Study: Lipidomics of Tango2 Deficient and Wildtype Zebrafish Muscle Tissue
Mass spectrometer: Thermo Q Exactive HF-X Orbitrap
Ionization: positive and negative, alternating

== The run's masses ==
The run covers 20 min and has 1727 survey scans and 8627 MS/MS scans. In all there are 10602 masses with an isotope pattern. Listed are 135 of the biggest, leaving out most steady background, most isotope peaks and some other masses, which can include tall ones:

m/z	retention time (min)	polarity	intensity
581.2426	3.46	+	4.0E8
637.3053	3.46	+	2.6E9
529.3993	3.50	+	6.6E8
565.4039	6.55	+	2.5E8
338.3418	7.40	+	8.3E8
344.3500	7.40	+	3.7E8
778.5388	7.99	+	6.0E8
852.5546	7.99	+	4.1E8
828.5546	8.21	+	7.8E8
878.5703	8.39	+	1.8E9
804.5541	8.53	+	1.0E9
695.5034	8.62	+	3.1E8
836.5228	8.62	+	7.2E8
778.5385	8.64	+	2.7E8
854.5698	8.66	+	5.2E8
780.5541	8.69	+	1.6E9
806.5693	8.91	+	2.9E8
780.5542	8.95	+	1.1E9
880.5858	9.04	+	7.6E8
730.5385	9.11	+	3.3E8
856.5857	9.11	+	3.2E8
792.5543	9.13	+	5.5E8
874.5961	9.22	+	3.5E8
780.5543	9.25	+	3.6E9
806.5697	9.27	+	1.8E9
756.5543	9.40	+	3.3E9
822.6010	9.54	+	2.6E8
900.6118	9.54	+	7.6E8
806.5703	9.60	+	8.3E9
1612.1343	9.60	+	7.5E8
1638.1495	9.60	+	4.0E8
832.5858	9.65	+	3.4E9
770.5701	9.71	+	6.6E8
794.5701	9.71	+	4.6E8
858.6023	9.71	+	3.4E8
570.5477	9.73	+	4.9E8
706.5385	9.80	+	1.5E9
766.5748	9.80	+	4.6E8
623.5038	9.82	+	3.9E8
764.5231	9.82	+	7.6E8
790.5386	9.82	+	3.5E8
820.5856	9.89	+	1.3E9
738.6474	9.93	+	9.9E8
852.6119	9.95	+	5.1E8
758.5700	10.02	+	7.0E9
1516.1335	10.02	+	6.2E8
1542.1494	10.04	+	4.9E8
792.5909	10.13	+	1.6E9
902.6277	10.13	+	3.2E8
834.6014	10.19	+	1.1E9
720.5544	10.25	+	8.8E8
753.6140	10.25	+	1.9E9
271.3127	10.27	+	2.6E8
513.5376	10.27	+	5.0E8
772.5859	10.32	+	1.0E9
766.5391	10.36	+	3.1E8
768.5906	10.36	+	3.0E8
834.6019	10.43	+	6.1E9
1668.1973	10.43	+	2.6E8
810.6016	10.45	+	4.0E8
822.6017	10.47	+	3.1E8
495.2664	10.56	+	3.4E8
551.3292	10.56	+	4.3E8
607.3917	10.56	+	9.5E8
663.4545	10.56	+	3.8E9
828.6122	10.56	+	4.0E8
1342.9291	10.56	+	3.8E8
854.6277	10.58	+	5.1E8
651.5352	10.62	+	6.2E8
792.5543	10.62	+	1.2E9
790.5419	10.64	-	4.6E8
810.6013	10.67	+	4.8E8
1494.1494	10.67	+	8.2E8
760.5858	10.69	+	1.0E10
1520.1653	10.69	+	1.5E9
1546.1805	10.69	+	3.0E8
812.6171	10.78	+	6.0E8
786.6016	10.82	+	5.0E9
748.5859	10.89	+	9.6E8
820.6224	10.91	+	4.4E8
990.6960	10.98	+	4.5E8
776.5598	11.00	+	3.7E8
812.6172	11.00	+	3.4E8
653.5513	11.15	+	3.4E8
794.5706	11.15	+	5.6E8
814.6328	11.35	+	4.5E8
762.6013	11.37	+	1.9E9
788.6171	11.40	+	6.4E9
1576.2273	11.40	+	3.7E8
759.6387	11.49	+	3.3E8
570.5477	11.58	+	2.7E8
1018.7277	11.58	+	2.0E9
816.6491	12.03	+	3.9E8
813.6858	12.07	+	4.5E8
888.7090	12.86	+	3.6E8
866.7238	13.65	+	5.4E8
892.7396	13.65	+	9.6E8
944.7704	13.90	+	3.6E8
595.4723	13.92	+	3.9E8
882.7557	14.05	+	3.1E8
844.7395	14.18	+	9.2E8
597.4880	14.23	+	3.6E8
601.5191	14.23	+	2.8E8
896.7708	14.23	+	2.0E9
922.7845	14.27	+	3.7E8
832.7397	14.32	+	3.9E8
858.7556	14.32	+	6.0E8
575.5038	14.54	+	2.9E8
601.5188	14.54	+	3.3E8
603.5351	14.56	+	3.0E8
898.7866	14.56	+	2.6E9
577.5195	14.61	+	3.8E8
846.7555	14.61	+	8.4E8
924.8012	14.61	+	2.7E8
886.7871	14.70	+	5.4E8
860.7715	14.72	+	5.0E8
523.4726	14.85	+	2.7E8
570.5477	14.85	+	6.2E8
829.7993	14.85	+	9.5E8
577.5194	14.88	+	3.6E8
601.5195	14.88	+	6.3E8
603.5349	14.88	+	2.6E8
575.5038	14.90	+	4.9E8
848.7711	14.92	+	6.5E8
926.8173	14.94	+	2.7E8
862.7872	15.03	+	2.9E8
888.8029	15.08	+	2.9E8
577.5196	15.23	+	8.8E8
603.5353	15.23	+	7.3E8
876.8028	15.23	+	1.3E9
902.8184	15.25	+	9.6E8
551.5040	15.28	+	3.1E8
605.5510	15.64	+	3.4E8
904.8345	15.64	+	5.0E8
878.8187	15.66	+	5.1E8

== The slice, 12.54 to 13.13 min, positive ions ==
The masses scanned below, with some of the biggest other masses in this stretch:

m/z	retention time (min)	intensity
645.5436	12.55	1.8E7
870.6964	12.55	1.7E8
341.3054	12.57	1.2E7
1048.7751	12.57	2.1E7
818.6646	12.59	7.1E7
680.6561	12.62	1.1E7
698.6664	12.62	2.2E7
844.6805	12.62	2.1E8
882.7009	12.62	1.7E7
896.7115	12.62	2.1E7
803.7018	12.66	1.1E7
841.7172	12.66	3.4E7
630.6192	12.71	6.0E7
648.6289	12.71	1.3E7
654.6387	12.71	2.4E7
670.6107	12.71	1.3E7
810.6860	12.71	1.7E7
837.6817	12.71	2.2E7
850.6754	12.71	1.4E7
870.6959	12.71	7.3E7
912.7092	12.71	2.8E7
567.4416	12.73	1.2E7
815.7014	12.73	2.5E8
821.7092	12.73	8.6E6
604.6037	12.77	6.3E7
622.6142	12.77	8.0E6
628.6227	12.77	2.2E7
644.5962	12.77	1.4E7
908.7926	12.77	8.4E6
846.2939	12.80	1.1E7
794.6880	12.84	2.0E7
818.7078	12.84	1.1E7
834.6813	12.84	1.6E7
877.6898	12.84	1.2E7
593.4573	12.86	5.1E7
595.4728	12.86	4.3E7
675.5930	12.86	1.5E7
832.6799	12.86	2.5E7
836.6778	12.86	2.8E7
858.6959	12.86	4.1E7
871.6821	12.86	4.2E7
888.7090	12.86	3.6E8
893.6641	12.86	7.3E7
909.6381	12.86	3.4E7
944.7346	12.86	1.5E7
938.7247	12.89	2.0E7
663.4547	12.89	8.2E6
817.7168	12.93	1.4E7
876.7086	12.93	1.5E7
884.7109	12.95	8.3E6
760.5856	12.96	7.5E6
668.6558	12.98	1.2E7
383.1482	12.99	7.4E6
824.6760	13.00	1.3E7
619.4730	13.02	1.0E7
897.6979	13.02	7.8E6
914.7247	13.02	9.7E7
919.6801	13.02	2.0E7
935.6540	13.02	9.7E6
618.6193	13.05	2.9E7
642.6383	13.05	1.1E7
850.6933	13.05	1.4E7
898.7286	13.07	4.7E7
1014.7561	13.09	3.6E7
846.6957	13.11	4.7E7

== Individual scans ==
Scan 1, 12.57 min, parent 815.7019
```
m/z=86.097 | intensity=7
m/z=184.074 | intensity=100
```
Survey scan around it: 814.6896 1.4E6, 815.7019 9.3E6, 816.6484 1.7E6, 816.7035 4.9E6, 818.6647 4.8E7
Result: Lipid: SM 42:1;O2 (C47H95N2O6P, [M+H]+).
Fragment ions:
86.097 = C5H12N+
184.074 = C5H15NO4P+

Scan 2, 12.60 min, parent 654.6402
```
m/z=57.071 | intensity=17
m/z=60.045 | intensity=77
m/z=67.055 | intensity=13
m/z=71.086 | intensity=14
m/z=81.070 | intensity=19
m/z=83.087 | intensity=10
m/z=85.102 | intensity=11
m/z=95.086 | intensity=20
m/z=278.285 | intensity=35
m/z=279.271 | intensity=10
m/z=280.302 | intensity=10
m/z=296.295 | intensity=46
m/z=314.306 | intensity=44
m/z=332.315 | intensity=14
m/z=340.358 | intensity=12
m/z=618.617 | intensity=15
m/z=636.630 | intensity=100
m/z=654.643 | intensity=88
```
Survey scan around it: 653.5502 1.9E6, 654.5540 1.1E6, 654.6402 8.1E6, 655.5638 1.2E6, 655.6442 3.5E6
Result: C41H84NO4+; most likely C41H83NO4 as [M+H]+. No structure assigned. Estimated probability 0.99. Likely class: Sphingolipids.
Fragment ions:
57.071 = C4H9+
60.045 = C2H6NO+
67.055 = C5H7+
71.086 = C5H11+
81.070 = C6H9+
83.087 = C6H11+
85.102 = C6H13+
95.086 = C7H11+
278.285 = C19H36N+
279.271 = C19H35O+
280.302 = C19H38N+
296.295 = C19H38NO+
314.306 = C19H40NO2+
340.358 = C22H46NO+
636.630 = C41H82NO3+ loss of H2O
654.643 = C41H84NO4+ precursor

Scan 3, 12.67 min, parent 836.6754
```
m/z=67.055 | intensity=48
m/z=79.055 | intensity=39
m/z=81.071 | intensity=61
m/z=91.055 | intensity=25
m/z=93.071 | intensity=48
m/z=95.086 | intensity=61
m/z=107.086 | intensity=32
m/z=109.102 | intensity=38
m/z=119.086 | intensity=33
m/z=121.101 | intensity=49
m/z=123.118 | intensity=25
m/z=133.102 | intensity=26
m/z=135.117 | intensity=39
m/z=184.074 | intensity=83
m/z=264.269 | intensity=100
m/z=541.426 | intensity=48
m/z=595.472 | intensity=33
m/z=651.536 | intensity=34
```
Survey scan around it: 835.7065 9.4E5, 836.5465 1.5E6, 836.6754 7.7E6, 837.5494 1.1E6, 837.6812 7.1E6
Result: The ion is best explained as C53H90NO6+.
Fragment ions:
67.055 = C5H7+
79.055 = C6H7+
81.071 = C6H9+
91.055 = C7H7+
93.071 = C7H9+
95.086 = C7H11+
107.086 = C8H11+
109.102 = C8H13+
119.086 = C9H11+
121.101 = C9H13+
123.118 = C9H15+
133.102 = C10H13+
135.117 = C10H15+
264.269 = C18H34N+
541.426 = C35H57O4+
595.472 = C39H63O4+
651.536 = C43H71O4+

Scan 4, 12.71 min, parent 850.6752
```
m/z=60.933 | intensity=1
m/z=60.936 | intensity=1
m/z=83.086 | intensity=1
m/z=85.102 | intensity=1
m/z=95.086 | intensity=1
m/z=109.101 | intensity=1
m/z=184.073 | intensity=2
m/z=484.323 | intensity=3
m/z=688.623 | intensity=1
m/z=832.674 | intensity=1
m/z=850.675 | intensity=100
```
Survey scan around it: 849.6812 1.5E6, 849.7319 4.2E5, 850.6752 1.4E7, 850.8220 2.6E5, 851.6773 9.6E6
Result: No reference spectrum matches. Formula: undetermined. Losses from the precursor: C6H10O5 to 688.623. By mass alone: 109.101 C8H13+, 95.086 C7H11+, 85.102 C6H13+, 83.086 C6H11+.

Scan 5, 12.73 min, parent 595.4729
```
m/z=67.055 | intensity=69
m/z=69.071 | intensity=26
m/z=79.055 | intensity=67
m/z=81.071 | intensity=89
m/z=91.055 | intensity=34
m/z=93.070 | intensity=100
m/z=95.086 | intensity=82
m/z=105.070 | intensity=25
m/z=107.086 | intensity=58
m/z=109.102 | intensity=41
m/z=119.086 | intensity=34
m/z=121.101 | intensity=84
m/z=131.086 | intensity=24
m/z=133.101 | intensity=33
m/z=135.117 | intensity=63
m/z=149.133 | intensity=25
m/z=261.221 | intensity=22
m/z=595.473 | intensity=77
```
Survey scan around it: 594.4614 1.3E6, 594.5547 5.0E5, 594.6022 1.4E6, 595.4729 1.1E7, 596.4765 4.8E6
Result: Comes out with scan 3, whose fragments include this mass, so it may be a piece broken off in the ion source. From this scan alone: The ion is C39H63O4+. Estimated probability 1.00. Likely class: Glycerolipids.
Fragment ions:
67.055 = C5H7+
69.071 = C5H9+
79.055 = C6H7+
81.071 = C6H9+
91.055 = C7H7+
93.070 = C7H9+
95.086 = C7H11+
105.070 = C8H9+
107.086 = C8H11+
109.102 = C8H13+
119.086 = C9H11+
121.101 = C9H13+
131.086 = C10H11+
133.101 = C10H13+
135.117 = C10H15+
149.133 = C11H17+
595.473 = C39H63O4+ precursor

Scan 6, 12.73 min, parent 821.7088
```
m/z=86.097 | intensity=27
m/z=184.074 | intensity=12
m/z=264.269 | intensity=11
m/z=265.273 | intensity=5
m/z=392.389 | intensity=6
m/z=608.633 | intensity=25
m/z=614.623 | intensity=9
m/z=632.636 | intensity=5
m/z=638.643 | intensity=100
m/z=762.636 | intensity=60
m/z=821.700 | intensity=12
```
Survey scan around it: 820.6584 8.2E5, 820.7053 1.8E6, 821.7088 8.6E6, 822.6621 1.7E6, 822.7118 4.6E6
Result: Best ion formula, uncertain: C50H94NO7+. What was isolated is the M+1 isotope of that ion.

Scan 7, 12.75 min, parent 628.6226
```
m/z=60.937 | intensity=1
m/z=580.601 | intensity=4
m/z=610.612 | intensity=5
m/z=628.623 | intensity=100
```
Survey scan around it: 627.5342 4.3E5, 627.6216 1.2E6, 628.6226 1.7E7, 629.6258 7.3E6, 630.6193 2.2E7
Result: Likely inorganic or metal-containing ion. Estimated probability 0.80.

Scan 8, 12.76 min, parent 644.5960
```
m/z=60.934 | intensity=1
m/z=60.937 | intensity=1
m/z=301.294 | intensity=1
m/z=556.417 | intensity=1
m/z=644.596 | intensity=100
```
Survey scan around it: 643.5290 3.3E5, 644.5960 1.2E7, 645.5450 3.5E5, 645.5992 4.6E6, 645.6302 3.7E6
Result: The ion is C40H79NNaO3+. Another ion of the same compound would help confirm this.

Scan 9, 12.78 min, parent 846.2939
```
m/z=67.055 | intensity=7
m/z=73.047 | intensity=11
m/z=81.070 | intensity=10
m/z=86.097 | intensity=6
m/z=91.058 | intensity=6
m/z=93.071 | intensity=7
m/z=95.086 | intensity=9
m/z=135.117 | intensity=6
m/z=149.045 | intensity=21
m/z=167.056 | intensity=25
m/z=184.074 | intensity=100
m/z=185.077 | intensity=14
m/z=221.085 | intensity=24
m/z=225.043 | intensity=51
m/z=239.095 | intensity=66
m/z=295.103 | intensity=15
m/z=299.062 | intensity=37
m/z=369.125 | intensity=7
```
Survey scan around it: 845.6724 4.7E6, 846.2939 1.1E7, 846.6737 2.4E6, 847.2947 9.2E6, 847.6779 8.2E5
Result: Likely siloxane background ion. Estimated probability 0.95.

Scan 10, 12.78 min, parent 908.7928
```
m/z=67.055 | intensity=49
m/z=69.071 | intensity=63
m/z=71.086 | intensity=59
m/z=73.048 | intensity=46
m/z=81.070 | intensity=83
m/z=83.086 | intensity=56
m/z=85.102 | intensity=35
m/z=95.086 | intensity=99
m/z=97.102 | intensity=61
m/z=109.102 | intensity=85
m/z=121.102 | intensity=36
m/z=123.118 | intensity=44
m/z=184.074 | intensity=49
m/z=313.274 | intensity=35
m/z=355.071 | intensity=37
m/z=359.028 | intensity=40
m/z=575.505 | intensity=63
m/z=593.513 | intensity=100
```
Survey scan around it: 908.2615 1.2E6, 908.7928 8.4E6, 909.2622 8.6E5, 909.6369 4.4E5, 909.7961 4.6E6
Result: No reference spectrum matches. Formula: undetermined. By mass alone: 123.118 C9H15+, 121.102 C9H13+, 109.102 C8H13+, 97.102 C7H13+, 95.086 C7H11+, 85.102 C6H13+, 83.086 C6H11+, 81.070 C6H9+, 71.086 C5H11+, 69.071 C5H9+, 67.055 C5H7+.

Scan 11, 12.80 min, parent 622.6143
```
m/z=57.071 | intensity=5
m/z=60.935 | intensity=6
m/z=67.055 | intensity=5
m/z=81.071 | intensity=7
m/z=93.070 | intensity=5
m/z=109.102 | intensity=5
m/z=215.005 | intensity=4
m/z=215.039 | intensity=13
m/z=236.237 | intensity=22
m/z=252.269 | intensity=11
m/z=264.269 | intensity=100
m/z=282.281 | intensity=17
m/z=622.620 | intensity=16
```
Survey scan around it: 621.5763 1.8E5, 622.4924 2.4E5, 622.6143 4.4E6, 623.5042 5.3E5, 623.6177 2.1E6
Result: [M+H]+ of Cer 18:1;O2/22:0, C40H79NO3 (rule-based lipid annotation).
Fragment ions:
57.071 = C4H9+
67.055 = C5H7+
81.071 = C6H9+
93.070 = C7H9+
109.102 = C8H13+
236.237 = C16H30N+
252.269 = C17H34N+
264.269 = C18H34N+
282.281 = C18H36NO+
622.620 = C40H80NO3+ precursor

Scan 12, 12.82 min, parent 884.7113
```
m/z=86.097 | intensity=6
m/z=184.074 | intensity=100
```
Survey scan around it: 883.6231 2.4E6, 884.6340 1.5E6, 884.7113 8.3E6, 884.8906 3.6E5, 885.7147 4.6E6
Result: C51H99NO8P+; most likely C51H98NO8P as [M+H]+. No structure assigned. Estimated probability 0.88. Likely class: Glycerophospholipids.
Fragment ions:
86.097 = C5H12N+
184.074 = C5H15NO4P+

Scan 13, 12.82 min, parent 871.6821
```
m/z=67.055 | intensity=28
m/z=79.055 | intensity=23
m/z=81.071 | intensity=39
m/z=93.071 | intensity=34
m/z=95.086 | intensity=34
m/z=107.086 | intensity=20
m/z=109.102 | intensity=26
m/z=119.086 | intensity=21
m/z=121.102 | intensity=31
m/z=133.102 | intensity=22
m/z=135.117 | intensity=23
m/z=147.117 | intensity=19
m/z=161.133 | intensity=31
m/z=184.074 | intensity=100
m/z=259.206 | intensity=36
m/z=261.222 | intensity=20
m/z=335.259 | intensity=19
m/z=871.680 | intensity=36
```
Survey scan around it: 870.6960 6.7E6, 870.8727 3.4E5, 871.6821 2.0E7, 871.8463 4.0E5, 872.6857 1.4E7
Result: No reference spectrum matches. Formula: undetermined. By mass alone: 161.133 C12H17+, 147.117 C11H15+, 135.117 C10H15+, 133.102 C10H13+, 121.102 C9H13+, 119.086 C9H11+, 109.102 C8H13+, 107.086 C8H11+, 95.086 C7H11+, 93.071 C7H9+, 81.071 C6H9+, 79.055 C6H7+, 67.055 C5H7+.

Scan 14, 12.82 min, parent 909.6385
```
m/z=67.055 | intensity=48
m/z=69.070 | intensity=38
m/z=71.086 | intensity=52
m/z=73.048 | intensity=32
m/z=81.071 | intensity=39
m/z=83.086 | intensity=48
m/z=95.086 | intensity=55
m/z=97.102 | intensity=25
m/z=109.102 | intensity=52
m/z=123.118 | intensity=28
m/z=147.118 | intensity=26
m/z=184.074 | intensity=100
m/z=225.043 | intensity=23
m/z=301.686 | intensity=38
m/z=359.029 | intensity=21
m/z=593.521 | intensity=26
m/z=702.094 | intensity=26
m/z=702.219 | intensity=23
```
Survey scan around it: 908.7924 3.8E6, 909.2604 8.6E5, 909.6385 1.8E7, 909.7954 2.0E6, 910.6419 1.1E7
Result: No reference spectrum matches. Formula: undetermined. By mass alone: 147.118 C11H15+, 123.118 C9H15+, 109.102 C8H13+, 97.102 C7H13+, 95.086 C7H11+, 83.086 C6H11+, 81.071 C6H9+, 71.086 C5H11+, 69.070 C5H9+, 67.055 C5H7+.

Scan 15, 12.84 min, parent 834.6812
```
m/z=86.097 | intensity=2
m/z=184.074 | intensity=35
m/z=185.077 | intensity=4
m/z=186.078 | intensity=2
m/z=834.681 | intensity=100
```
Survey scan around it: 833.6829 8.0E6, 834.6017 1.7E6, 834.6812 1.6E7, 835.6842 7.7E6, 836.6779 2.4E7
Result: Likely the lipid PC 39:0 (C47H94NO8P, [M+H]+). What was isolated is the M+2 isotope of that ion. Estimated probability 0.73.

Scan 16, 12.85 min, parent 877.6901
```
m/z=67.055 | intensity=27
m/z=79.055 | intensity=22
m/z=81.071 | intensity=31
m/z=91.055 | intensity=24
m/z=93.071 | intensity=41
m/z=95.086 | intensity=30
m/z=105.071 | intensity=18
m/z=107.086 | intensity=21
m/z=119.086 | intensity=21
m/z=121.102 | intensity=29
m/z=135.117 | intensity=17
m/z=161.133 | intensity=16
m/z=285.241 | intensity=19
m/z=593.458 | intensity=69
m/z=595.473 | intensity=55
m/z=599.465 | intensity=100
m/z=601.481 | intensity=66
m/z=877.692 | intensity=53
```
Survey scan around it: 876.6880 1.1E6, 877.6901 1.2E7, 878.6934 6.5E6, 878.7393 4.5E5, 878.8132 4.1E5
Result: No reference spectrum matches. Formula: undetermined. By mass alone: 161.133 C12H17+, 135.117 C10H15+, 121.102 C9H13+, 119.086 C9H11+, 107.086 C8H11+, 105.071 C8H9+, 95.086 C7H11+, 93.071 C7H9+, 91.055 C7H7+, 81.071 C6H9+, 79.055 C6H7+, 67.055 C5H7+. Commonly read as 91.055 (benzyl or tropylium), though other structures fit.

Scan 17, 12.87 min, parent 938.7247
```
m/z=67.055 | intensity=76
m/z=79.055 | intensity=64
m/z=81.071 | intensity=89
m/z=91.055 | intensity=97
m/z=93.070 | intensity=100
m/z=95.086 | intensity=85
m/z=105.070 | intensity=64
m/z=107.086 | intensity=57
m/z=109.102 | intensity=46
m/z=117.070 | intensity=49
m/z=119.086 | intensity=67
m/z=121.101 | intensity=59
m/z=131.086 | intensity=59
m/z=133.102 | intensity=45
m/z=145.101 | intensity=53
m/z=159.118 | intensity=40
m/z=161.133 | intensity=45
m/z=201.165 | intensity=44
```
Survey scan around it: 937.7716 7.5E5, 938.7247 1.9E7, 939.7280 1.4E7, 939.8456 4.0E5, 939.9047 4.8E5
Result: [M+NH4]+ of TG 58:13, C61H92O6 (rule-based lipid annotation).
Fragment ions:
67.055 = C5H7+
79.055 = C6H7+
81.071 = C6H9+
91.055 = C7H7+
93.070 = C7H9+
95.086 = C7H11+
105.070 = C8H9+
107.086 = C8H11+
109.102 = C8H13+
117.070 = C9H9+
119.086 = C9H11+
121.101 = C9H13+
131.086 = C10H11+
133.102 = C10H13+
145.101 = C11H13+
159.118 = C12H15+
161.133 = C12H17+
201.165 = C15H21+

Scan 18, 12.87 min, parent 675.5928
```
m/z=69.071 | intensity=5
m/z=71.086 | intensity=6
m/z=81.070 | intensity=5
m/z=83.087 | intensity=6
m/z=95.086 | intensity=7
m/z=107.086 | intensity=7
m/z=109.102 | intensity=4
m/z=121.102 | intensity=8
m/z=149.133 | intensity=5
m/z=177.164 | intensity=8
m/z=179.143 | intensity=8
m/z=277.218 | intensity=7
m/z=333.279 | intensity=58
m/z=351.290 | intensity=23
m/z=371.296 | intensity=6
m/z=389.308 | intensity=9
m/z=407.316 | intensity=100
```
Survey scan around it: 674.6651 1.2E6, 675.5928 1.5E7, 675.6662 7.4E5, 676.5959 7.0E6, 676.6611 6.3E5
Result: Best ion formula, uncertain: C43H79O5+.
Fragment ions:
69.071 = C5H9+
71.086 = C5H11+
81.070 = C6H9+
83.087 = C6H11+
95.086 = C7H11+
107.086 = C8H11+
109.102 = C8H13+
121.102 = C9H13+
149.133 = C11H17+
177.164 = C13H21+
179.143 = C12H19O+
277.218 = C18H29O2+
333.279 = C22H37O2+
351.290 = C22H39O3+
371.296 = C25H39O2+
389.308 = C25H41O3+
407.316 = C25H43O4+

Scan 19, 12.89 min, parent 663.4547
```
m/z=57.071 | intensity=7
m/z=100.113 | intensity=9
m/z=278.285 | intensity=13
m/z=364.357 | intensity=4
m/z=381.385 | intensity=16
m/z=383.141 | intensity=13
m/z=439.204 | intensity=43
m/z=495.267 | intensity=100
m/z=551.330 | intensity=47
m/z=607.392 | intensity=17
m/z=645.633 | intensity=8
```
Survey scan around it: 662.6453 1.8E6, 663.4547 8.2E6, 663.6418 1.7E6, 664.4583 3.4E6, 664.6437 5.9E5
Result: Tentative: Tris(2,4-di-tert-butylphenyl)phosphate (C42H63O4P, [M+H]+), CC(C)(C)c1ccc(OP(=O)(Oc2ccc(C(C)(C)C)cc2C(C)(C)C)Oc2ccc(C(C)(C)C)cc2C(C)(C)C)c(C(C)(C)C)c1, or a close isomer. Belongs to Organic acids and derivatives / Organic phosphoric acids and derivatives.
Fragment ions:
383.141 = C22H24O4P+
439.204 = C26H32O4P+
495.267 = C30H40O4P+
551.330 = C34H48O4P+
607.392 = C38H56O4P+ loss of C4H8

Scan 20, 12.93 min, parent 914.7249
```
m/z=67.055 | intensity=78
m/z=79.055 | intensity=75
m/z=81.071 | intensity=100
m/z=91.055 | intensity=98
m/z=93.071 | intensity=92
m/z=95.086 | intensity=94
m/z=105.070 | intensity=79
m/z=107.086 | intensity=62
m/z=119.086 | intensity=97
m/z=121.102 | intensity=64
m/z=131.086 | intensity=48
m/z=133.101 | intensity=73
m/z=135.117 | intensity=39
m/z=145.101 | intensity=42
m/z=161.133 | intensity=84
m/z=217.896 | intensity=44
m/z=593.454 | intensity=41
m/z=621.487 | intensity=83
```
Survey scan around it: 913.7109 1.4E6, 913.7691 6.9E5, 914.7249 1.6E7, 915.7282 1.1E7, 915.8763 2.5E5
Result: Lipid: TG 56:11 (C59H92O6, [M+NH4]+).
Fragment ions:
67.055 = C5H7+
79.055 = C6H7+
81.071 = C6H9+
91.055 = C7H7+
93.071 = C7H9+
95.086 = C7H11+
105.070 = C8H9+
107.086 = C8H11+
119.086 = C9H11+
121.102 = C9H13+
131.086 = C10H11+
133.101 = C10H13+
135.117 = C10H15+
145.101 = C11H13+
161.133 = C12H17+

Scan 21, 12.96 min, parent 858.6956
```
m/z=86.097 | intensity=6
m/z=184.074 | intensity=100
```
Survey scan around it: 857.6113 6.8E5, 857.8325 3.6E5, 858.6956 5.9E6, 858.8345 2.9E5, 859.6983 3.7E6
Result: phosphatidylcholine; PC 41:1; C49H96NO8P; [M+H]+.
Fragment ions:
86.097 = C5H12N+
184.074 = C5H15NO4P+

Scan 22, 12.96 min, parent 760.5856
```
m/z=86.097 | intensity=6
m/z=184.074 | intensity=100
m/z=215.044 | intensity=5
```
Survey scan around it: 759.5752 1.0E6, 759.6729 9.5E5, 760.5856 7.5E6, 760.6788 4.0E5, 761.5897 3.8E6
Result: Lipid: PC 34:1 (C42H82NO8P, [M+H]+).
Fragment ions:
86.097 = C5H12N+
184.074 = C5H15NO4P+

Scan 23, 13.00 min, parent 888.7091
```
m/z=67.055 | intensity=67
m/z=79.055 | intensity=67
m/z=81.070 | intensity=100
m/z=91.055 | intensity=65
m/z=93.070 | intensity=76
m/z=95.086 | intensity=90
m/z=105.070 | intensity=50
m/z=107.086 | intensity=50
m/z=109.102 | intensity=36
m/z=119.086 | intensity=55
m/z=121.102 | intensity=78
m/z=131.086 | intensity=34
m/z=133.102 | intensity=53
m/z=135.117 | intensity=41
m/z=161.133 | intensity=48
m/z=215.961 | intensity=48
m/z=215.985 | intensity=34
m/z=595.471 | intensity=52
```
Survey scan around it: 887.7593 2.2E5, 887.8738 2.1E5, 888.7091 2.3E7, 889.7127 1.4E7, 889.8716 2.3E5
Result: Level 3: TG 54:10 | C57H90O6 | [M+NH4]+.
Fragment ions:
67.055 = C5H7+
79.055 = C6H7+
81.070 = C6H9+
91.055 = C7H7+
93.070 = C7H9+
95.086 = C7H11+
105.070 = C8H9+
107.086 = C8H11+
109.102 = C8H13+
119.086 = C9H11+
121.102 = C9H13+
131.086 = C10H11+
133.102 = C10H13+
135.117 = C10H15+
161.133 = C12H17+
595.471 = C39H63O4+

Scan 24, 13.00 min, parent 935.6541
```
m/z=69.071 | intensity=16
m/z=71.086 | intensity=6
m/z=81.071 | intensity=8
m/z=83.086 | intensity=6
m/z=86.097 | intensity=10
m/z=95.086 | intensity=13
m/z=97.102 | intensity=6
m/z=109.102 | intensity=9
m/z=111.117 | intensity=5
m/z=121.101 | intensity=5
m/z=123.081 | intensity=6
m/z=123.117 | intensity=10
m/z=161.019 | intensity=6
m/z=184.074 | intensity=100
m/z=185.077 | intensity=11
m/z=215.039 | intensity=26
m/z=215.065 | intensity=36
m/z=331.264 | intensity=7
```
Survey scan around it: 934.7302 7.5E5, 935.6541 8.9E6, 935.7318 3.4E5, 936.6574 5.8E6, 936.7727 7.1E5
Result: Comes out with scan 20, and together they fit one molecule, C59H92O6, as [M+NH4]+ there and [M+K]+ here. Going by this scan only: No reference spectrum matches. Formula: undetermined. By mass alone: 123.117 C9H15+, 123.081 C8H11O+, 121.101 C9H13+, 111.117 C8H15+, 109.102 C8H13+, 97.102 C7H13+, 95.086 C7H11+, 86.097 C5H12N+, 83.086 C6H11+, 81.071 C6H9+, 71.086 C5H11+, 69.071 C5H9+.

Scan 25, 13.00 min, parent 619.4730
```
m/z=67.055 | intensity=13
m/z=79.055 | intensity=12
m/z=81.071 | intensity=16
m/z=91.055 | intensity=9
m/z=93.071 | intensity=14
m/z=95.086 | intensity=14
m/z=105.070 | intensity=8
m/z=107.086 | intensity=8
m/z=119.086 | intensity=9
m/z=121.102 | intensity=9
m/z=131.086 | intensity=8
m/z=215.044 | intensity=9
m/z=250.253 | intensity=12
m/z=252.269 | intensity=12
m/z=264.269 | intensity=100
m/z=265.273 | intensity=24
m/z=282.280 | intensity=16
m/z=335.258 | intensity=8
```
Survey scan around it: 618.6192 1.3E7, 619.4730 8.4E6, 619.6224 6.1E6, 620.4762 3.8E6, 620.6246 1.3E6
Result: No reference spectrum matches. Formula: undetermined. By mass alone: 131.086 C10H11+, 121.102 C9H13+, 119.086 C9H11+, 107.086 C8H11+, 105.070 C8H9+, 95.086 C7H11+, 93.071 C7H9+, 91.055 C7H7+, 81.071 C6H9+, 79.055 C6H7+, 67.055 C5H7+.

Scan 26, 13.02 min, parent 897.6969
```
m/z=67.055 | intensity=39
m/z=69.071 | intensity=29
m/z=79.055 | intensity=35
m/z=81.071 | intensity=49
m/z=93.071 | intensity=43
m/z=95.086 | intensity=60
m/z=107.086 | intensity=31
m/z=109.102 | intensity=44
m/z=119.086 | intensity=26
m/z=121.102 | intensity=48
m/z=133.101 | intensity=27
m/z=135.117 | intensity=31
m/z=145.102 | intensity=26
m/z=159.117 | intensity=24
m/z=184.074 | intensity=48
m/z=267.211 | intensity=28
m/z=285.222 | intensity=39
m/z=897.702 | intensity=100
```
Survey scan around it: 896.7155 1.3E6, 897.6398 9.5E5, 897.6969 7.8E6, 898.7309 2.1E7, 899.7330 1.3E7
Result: Elutes with scan 20, and together they fit one molecule, C59H92O6, as [M+NH4]+ there and [M+H]+ here. From this scan alone: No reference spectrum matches. Formula: undetermined. By mass alone: 159.117 C12H15+, 145.102 C11H13+, 135.117 C10H15+, 133.101 C10H13+, 121.102 C9H13+, 119.086 C9H11+, 109.102 C8H13+, 107.086 C8H11+, 95.086 C7H11+, 93.071 C7H9+, 81.071 C6H9+, 79.055 C6H7+, 69.071 C5H9+, 67.055 C5H7+.

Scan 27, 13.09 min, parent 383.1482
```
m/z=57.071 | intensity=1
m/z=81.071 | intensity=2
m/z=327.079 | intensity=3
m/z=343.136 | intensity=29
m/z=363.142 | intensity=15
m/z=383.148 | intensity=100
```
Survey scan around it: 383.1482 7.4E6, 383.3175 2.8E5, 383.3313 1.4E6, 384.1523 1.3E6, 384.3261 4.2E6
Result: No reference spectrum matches. Formula: undetermined. Losses from the precursor: HF to 363.142. By mass alone: 81.071 C6H9+.

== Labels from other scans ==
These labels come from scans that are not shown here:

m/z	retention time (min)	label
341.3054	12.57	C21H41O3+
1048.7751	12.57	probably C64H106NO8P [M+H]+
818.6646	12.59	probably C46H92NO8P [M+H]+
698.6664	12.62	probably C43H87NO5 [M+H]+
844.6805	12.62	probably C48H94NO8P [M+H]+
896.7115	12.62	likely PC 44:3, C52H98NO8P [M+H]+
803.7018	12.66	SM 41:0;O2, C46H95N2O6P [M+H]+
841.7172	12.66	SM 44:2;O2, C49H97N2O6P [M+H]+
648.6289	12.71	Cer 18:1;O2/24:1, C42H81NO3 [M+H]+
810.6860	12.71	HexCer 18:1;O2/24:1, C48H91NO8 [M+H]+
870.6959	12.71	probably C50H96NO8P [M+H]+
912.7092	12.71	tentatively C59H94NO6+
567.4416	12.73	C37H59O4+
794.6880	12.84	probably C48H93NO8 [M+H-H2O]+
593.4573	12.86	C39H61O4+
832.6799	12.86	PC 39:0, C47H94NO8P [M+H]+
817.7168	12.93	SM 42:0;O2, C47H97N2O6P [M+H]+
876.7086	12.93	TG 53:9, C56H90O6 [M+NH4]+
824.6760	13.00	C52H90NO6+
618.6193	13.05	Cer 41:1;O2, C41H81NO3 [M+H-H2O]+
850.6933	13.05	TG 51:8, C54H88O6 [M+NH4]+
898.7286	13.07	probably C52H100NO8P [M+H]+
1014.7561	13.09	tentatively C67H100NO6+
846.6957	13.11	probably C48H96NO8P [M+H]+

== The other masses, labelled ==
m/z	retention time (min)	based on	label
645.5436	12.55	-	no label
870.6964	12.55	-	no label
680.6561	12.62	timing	probably [M+H-H2O]+ of the molecule that gives 698.6664 (C43H87NO5)
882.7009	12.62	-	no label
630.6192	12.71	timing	probably [M+H-H2O]+ of the molecule that gives 648.6289 (Cer 18:1;O2/24:1)
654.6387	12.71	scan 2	probably C41H83NO4 [M+H]+
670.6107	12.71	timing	probably [M+Na]+ of the molecule that gives 648.6289 (Cer 18:1;O2/24:1)
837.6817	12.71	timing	probably [M+Na]+ of the molecule that gives 815.7014 (SM 42:1;O2)
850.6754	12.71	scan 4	no label
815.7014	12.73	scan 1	SM 42:1;O2, C47H95N2O6P [M+H]+
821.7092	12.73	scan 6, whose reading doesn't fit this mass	no label
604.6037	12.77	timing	probably [M+H-H2O]+ of the molecule that gives 622.6142 (Cer 18:1;O2/22:0)
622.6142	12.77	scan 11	Cer 18:1;O2/22:0, C40H79NO3 [M+H]+
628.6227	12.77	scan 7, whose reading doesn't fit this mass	no label
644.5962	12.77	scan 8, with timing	probably [M+Na]+ of the molecule that gives 622.6142 (Cer 18:1;O2/22:0)
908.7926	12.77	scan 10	no label
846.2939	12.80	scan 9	probably a siloxane background ion
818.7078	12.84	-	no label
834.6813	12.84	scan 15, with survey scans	probably an isotope peak of 832.6799
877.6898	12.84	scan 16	no label
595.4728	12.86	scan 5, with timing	C39H63O4+, probably an in-source fragment of the molecule that gives 888.7090 (TG 54:10)
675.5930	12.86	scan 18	tentatively C43H79O5+
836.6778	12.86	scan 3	C53H90NO6+
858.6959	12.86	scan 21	PC 41:1, C49H96NO8P [M+H]+
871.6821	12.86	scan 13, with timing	probably [M+H]+ of the molecule that gives 888.7090 (TG 54:10)
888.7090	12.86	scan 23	TG 54:10, C57H90O6 [M+NH4]+
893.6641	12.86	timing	probably [M+Na]+ of the molecule that gives 888.7090 (TG 54:10)
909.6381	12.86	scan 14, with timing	probably [M+K]+ of the molecule that gives 888.7090 (TG 54:10)
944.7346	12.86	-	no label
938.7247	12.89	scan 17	TG 58:13, C61H92O6 [M+NH4]+
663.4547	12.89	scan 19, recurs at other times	tentatively Tris(2,4-di-tert-butylphenyl)phosphate or an isomer, C42H63O4P [M+H]+, usually a lab contaminant (perhaps background, or a peak's tail)
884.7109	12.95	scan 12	probably C51H98NO8P [M+H]+
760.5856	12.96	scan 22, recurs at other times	PC 34:1, C42H82NO8P [M+H]+ (perhaps background, or a peak's tail)
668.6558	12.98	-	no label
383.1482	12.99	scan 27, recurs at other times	no label (perhaps background, or a peak's tail)
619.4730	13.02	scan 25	no label
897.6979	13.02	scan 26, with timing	probably [M+H]+ of the molecule that gives 914.7247 (TG 56:11)
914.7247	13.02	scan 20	TG 56:11, C59H92O6 [M+NH4]+
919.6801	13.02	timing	probably [M+Na]+ of the molecule that gives 914.7247 (TG 56:11)
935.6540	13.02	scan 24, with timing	probably [M+K]+ of the molecule that gives 914.7247 (TG 56:11)
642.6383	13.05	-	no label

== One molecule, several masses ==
- At 12.62 min, 2 masses probably come from one molecule, C43H87NO5: 698.6664 [M+H]+ and 680.6561 [M+H-H2O]+.
- At 12.71 min, 3 masses probably come from one molecule, Cer 18:1;O2/24:1 (C42H81NO3): 648.6289 [M+H]+, 670.6107 [M+Na]+ and 630.6192 [M+H-H2O]+.
- At 12.73 min, 2 masses probably come from one molecule, SM 42:1;O2 (C47H95N2O6P): 815.7014 [M+H]+ and 837.6817 [M+Na]+.
- At 12.77 min, 3 masses probably come from one molecule, Cer 18:1;O2/22:0 (C40H79NO3): 622.6142 [M+H]+, 644.5962 [M+Na]+ and 604.6037 [M+H-H2O]+.
- At 12.86 min, 5 masses probably come from one molecule, TG 54:10 (C57H90O6): 888.7090 [M+NH4]+, 871.6821 [M+H]+, 893.6641 [M+Na]+, 909.6381 [M+K]+ and 595.4728 fragment.
- At 13.02 min, 4 masses probably come from one molecule, TG 56:11 (C59H92O6): 914.7247 [M+NH4]+, 897.6979 [M+H]+, 919.6801 [M+Na]+ and 935.6540 [M+K]+.